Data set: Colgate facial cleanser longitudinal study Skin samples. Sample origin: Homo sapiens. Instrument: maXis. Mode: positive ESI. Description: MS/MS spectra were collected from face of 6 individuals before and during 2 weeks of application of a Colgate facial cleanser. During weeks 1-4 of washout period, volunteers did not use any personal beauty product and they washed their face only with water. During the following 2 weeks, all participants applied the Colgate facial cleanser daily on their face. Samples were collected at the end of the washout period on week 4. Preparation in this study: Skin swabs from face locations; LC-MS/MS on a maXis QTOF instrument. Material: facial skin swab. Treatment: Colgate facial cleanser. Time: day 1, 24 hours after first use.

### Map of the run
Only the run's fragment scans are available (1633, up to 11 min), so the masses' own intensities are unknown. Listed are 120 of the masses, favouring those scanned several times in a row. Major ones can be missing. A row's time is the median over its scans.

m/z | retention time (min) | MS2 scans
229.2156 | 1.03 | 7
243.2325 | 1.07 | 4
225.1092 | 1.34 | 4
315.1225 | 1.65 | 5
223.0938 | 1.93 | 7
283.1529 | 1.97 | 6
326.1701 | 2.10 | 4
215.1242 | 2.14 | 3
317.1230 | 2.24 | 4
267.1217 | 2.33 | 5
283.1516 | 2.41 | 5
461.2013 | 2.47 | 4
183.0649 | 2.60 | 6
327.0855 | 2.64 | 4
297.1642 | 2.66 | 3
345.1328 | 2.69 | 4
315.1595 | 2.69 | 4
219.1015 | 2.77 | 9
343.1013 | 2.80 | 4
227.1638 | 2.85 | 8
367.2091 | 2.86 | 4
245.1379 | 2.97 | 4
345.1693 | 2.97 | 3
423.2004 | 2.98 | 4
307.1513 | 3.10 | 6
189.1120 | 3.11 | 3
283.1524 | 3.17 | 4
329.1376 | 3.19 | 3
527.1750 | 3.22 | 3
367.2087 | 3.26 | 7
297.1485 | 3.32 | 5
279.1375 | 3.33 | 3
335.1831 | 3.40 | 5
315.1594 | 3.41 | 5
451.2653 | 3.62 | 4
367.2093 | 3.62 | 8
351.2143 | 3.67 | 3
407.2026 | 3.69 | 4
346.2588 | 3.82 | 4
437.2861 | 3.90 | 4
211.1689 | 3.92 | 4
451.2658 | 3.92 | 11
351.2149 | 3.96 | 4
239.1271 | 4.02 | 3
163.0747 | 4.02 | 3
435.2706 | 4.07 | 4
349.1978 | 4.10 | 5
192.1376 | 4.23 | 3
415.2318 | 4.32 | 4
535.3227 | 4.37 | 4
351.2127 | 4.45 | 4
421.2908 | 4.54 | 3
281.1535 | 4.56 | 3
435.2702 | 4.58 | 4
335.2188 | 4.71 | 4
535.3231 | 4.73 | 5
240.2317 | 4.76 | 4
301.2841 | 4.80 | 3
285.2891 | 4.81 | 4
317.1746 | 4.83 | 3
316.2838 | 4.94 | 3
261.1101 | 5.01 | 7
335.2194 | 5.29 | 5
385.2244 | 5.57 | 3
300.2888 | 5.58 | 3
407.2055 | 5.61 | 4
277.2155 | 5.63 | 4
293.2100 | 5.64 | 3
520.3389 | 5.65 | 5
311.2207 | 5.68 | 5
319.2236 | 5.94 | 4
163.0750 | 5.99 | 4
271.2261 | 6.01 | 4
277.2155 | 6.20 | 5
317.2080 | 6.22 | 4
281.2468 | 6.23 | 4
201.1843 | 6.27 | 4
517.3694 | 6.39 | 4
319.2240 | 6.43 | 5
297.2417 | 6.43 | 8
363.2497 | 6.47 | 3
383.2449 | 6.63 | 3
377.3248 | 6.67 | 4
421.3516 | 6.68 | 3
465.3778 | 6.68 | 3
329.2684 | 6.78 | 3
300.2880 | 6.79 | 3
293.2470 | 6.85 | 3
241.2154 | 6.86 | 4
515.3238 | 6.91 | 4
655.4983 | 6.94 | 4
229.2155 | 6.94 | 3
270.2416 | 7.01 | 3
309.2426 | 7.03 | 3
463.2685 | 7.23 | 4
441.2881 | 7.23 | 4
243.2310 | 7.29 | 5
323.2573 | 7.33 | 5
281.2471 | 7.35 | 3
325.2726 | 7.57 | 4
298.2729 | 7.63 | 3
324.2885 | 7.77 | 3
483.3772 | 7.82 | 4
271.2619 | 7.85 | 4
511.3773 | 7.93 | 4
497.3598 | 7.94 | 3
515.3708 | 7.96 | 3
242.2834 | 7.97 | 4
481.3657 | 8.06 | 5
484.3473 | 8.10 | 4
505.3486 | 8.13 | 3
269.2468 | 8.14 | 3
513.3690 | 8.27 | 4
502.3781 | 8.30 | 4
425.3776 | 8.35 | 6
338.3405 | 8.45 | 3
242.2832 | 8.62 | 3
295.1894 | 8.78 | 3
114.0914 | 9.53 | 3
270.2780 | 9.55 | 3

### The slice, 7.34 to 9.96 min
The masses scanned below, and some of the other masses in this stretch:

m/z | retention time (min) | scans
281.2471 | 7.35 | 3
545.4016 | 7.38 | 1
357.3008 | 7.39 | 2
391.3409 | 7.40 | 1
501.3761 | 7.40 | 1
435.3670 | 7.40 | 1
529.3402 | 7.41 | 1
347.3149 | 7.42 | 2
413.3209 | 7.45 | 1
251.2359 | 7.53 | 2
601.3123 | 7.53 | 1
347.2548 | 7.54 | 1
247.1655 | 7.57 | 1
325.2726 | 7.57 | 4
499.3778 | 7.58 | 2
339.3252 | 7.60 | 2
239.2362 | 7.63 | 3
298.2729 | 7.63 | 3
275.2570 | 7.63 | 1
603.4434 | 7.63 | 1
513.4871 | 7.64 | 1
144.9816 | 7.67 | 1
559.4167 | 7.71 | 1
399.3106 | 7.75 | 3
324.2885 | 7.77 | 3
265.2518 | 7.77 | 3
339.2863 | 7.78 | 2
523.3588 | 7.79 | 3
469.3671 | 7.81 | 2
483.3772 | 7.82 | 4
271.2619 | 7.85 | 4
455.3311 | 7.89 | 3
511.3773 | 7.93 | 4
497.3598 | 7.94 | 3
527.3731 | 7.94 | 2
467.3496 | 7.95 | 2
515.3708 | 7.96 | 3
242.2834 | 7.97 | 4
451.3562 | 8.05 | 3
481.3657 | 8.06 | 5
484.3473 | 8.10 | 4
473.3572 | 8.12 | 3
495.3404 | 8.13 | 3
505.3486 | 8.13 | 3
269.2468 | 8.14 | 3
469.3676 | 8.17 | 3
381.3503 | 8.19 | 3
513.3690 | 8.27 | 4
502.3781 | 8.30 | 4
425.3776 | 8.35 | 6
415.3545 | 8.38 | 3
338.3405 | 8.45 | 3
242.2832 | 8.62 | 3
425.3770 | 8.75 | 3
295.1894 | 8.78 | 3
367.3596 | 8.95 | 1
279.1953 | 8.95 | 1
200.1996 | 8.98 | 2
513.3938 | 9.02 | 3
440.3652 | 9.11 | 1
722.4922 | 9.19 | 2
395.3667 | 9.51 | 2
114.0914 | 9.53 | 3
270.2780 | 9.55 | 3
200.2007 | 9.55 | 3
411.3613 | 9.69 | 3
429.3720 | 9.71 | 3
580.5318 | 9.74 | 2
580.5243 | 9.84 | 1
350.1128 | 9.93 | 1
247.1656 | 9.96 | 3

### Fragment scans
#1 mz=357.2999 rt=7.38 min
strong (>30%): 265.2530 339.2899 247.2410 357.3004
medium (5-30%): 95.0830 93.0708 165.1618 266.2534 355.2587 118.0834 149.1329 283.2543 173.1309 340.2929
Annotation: Ion C21H41O4+, likely [M+H]+ of C21H40O4; structure open. Estimated probability 0.80.
Peak assignments:
  357.3004 = C21H41O4+ (precursor)
  339.2899 = C21H39O3+
  265.2530 = C18H33O+
  247.2410 = C18H31+
  173.1309 = C13H17+
  149.1329 = C11H17+
  93.0708 = C7H9+

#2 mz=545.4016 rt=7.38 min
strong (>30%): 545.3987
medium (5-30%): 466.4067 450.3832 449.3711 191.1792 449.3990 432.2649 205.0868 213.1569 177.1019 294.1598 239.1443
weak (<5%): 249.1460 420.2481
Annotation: Ion formula probably C28H58NaO8+. Another ion of the same compound would help confirm this.

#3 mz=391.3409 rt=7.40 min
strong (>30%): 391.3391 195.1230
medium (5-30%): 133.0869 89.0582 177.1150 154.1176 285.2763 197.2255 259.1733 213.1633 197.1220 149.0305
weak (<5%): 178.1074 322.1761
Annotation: Ion C22H47O5+, likely [M+H]+ of C22H46O5; structure open. A better scan would help confirm this. Estimated probability 0.89.
Candidates for C22H46O5 [M+H]+, with the chance of each:
  2-[2-[2-(2-tetradecoxyethoxy)ethoxy]ethoxy]ethanol, CCCCCCCCCCCCCCOCCOCCOCCOCCO: 0.47
  not listed: 0.53
Peak assignments:
  391.3391 = C22H47O5+ (precursor)
  285.2763 = C18H37O2+
  197.2255 = C14H29+
  195.1230 = C8H19O5+

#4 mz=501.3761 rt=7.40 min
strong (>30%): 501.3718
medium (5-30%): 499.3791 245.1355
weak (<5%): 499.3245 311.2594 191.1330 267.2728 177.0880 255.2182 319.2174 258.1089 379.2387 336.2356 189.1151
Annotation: Ion formula probably C26H54NaO7+. Another ion of the same compound would help confirm this.

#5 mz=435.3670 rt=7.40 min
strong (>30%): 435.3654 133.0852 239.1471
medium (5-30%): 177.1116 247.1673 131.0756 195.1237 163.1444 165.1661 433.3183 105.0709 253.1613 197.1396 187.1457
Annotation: Ion formula probably C24H51O6+.

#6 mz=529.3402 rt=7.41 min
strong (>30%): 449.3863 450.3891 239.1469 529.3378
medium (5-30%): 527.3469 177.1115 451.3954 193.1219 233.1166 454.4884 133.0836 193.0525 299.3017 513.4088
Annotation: Ion C25H53O9S+, likely [M+H]+ of C25H52O9S; structure open. Estimated probability 0.85. Likely class: Organic sulfuric acids and derivatives. A better scan would help confirm this.
Candidates for C25H52O9S [M+H]+, with the chance of each:
  CCCCCCCCCCCCCCCOCCOCCOCCOCCOCCOS(=O)(=O)O: 0.38
  not listed: 0.62
Peak assignments:
  529.3378 = C25H53O9S+ (precursor)
  449.3863 = C25H53O6+
  233.1166 = C14H17O3+
  193.1219 = C12H17O2+
  193.0525 = C7H13O4S+
  177.1115 = C8H17O4+

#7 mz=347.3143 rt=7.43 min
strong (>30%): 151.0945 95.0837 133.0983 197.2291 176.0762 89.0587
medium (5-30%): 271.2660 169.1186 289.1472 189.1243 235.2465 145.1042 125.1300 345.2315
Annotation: The ion is C20H43O4+. A better scan would help confirm this. Much of the strong signal is not assigned to this ion.

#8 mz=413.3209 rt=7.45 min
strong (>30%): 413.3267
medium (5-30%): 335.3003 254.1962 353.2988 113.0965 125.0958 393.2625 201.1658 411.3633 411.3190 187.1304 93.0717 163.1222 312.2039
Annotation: Appears at about the same time as scan 3, and together they fit one molecule, C22H46O5, as [M+H]+ there and [M+Na]+ here. That would make the ion C22H46NaO5+.

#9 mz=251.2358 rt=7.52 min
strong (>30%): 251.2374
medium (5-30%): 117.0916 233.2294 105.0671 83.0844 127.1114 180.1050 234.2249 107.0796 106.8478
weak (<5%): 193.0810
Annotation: Ion formula probably C17H31O+.

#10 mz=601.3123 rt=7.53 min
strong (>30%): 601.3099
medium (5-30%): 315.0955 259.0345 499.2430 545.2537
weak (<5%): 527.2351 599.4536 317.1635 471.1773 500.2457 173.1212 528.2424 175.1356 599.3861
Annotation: Ion C28H51NaO10P+, likely [M+Na]+ of C28H51O10P; structure open. A better scan would help confirm this. Estimated probability 0.76.
Peak assignments:
  601.3099 = C28H51NaO10P+ (precursor)
  527.2351 = C24H41NaO9P+
  471.1773 = C20H33NaO9P+
  315.0955 = C12H21NaO6P+

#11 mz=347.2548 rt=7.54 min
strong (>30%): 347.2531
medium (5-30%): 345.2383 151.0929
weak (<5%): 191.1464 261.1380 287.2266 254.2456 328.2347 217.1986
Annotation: The ion is C20H36NaO3+. Another ion of the same compound would help confirm this.

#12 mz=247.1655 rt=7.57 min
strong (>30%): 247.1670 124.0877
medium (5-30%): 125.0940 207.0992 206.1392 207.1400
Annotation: Ion formula probably C12H19N6+. A better scan would help confirm this. Estimated probability 0.85.
Peak assignments:
  247.1670 = C12H19N6+ (precursor)
  206.1392 = C10H16N5+
  124.0877 = C6H10N3+

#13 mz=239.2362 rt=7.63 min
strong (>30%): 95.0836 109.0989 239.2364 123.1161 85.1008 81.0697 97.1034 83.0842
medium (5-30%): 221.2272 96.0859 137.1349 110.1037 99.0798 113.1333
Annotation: The ion is C16H31O+. A better scan would help confirm this.

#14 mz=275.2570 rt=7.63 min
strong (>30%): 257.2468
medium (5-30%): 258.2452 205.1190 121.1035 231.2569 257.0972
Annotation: Ion formula probably C16H35O3+. A better scan would help confirm this.

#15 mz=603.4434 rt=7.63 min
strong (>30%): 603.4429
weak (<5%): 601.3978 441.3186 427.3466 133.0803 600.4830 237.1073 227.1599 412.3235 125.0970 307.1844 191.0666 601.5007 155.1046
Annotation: Ion formula probably C31H64NaO9+. Another ion of the same compound would help confirm this.

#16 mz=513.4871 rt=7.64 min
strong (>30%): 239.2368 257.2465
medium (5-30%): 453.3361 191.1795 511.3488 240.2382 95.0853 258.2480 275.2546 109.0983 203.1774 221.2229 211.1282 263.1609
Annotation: The ion is C32H65O4+. A better scan would help confirm this. Estimated probability 0.98.
Peak assignments:
  257.2465 = C16H33O2+
  239.2368 = C16H31O+
  203.1774 = C15H23+
  191.1795 = C14H23+
  95.0853 = C7H11+

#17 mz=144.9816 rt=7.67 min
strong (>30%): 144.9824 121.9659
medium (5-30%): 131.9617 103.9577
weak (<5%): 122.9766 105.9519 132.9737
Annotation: Likely inorganic or metal-containing ion. Estimated probability 0.80.

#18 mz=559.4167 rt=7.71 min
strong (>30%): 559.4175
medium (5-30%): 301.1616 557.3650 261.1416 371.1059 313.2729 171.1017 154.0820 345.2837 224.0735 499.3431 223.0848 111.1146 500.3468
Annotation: Ion formula probably C29H60NaO8+. Another ion of the same compound would help confirm this.

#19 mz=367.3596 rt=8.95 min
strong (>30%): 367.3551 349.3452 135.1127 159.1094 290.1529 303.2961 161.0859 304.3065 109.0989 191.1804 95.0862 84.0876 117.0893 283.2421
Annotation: Ion formula probably C24H47O2+. A better scan would help confirm this. Much of the strong signal is not assigned to this ion.

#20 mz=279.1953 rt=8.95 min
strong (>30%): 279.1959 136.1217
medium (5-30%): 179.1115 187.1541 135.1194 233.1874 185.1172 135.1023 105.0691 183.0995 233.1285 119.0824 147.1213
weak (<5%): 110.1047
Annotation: Ion formula probably C17H27O3+. A better scan would help confirm this.

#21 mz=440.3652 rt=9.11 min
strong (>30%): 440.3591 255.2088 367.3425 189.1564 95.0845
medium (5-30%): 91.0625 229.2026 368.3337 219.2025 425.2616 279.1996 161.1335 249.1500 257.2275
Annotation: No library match. No formula scored well. Low-mass fragments fit 161.1335 C12H17+.

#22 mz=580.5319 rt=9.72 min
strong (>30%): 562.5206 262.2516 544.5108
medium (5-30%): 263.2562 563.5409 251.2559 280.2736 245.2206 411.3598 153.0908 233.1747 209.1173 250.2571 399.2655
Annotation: Ion C36H70NO4+, likely [M+H]+ of C36H69NO4; structure open. Estimated probability 0.85.
Peak assignments:
  562.5206 = C36H68NO3+
  544.5108 = C36H66NO2+
  262.2516 = C18H32N+
  233.1747 = C12H25O4+
  209.1173 = C12H17O3+
  153.0908 = C9H13O2+

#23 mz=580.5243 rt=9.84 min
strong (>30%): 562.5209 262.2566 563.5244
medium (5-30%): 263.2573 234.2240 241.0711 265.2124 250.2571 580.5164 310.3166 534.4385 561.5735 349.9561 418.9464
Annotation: The ion is C36H70NO4+. A better scan would help confirm this. Much of the strong signal is not assigned to this ion.

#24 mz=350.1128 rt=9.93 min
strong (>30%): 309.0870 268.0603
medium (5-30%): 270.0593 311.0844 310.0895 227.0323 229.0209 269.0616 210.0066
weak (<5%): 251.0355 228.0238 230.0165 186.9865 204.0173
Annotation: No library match. No formula scored well.

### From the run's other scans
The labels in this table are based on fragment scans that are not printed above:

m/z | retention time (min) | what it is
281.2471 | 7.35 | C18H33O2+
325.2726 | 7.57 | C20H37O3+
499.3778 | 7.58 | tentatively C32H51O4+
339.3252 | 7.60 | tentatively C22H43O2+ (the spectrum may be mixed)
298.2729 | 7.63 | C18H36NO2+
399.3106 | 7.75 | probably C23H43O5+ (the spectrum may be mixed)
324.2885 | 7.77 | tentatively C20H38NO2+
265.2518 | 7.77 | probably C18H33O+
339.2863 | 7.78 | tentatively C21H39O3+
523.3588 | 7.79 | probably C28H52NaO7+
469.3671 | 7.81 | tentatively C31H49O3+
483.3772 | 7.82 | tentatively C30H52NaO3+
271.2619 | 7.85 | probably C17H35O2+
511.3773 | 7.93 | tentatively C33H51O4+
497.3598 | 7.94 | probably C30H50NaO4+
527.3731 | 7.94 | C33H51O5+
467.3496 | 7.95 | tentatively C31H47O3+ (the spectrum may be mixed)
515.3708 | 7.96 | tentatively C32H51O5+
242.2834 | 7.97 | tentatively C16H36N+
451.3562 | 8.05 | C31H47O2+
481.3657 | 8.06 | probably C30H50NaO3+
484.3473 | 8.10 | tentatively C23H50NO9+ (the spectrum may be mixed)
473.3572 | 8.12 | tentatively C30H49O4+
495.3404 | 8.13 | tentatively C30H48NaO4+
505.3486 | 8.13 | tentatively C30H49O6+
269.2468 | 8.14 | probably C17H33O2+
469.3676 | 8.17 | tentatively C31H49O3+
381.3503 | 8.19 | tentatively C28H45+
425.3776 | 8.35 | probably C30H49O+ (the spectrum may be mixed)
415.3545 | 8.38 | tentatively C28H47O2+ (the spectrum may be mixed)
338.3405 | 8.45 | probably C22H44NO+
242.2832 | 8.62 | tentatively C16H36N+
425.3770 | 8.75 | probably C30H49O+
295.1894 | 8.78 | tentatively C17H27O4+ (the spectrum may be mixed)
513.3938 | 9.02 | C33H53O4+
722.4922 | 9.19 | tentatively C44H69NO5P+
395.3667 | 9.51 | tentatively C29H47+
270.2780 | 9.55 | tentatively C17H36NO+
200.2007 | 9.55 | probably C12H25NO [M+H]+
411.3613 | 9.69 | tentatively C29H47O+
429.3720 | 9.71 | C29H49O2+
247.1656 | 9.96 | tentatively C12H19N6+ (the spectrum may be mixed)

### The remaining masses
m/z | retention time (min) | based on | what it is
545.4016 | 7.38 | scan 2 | tentatively C28H58NaO8+
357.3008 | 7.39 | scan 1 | probably C21H40O4 [M+H]+
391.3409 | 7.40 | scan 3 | probably C22H46O5 [M+H]+
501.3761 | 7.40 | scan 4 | tentatively C26H54NaO7+
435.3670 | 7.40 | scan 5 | tentatively C24H51O6+
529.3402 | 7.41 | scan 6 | probably C25H52O9S [M+H]+
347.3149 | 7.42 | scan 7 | probably C20H43O4+ (the spectrum may be mixed)
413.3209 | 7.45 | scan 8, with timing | probably [M+Na]+ of the molecule that gives 391.3409 (C22H46O5)
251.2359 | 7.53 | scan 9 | tentatively C17H31O+
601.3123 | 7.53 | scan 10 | probably C28H51O10P [M+Na]+
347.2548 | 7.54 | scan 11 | probably C20H36NaO3+
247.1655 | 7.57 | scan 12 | tentatively C12H19N6+
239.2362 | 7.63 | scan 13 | probably C16H31O+
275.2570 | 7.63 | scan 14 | tentatively C16H35O3+
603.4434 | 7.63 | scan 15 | tentatively C31H64NaO9+
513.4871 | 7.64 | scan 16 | probably C32H65O4+
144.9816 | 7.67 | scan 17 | probably an inorganic or metal-containing ion
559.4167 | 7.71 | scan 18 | tentatively C29H60NaO8+
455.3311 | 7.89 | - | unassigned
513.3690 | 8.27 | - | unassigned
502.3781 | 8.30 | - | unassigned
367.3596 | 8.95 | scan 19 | tentatively C24H47O2+ (the spectrum may be mixed)
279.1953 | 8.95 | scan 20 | tentatively C17H27O3+
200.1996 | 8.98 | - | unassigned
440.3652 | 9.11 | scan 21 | unassigned
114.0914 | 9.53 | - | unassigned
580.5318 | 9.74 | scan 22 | probably C36H69NO4 [M+H]+
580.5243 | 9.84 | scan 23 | probably C36H70NO4+ (the spectrum may be mixed)
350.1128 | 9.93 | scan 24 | unassigned

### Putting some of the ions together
- At 7.40 min, 2 masses probably come from one molecule, C22H46O5: 391.3409 [M+H]+ and 413.3209 [M+Na]+.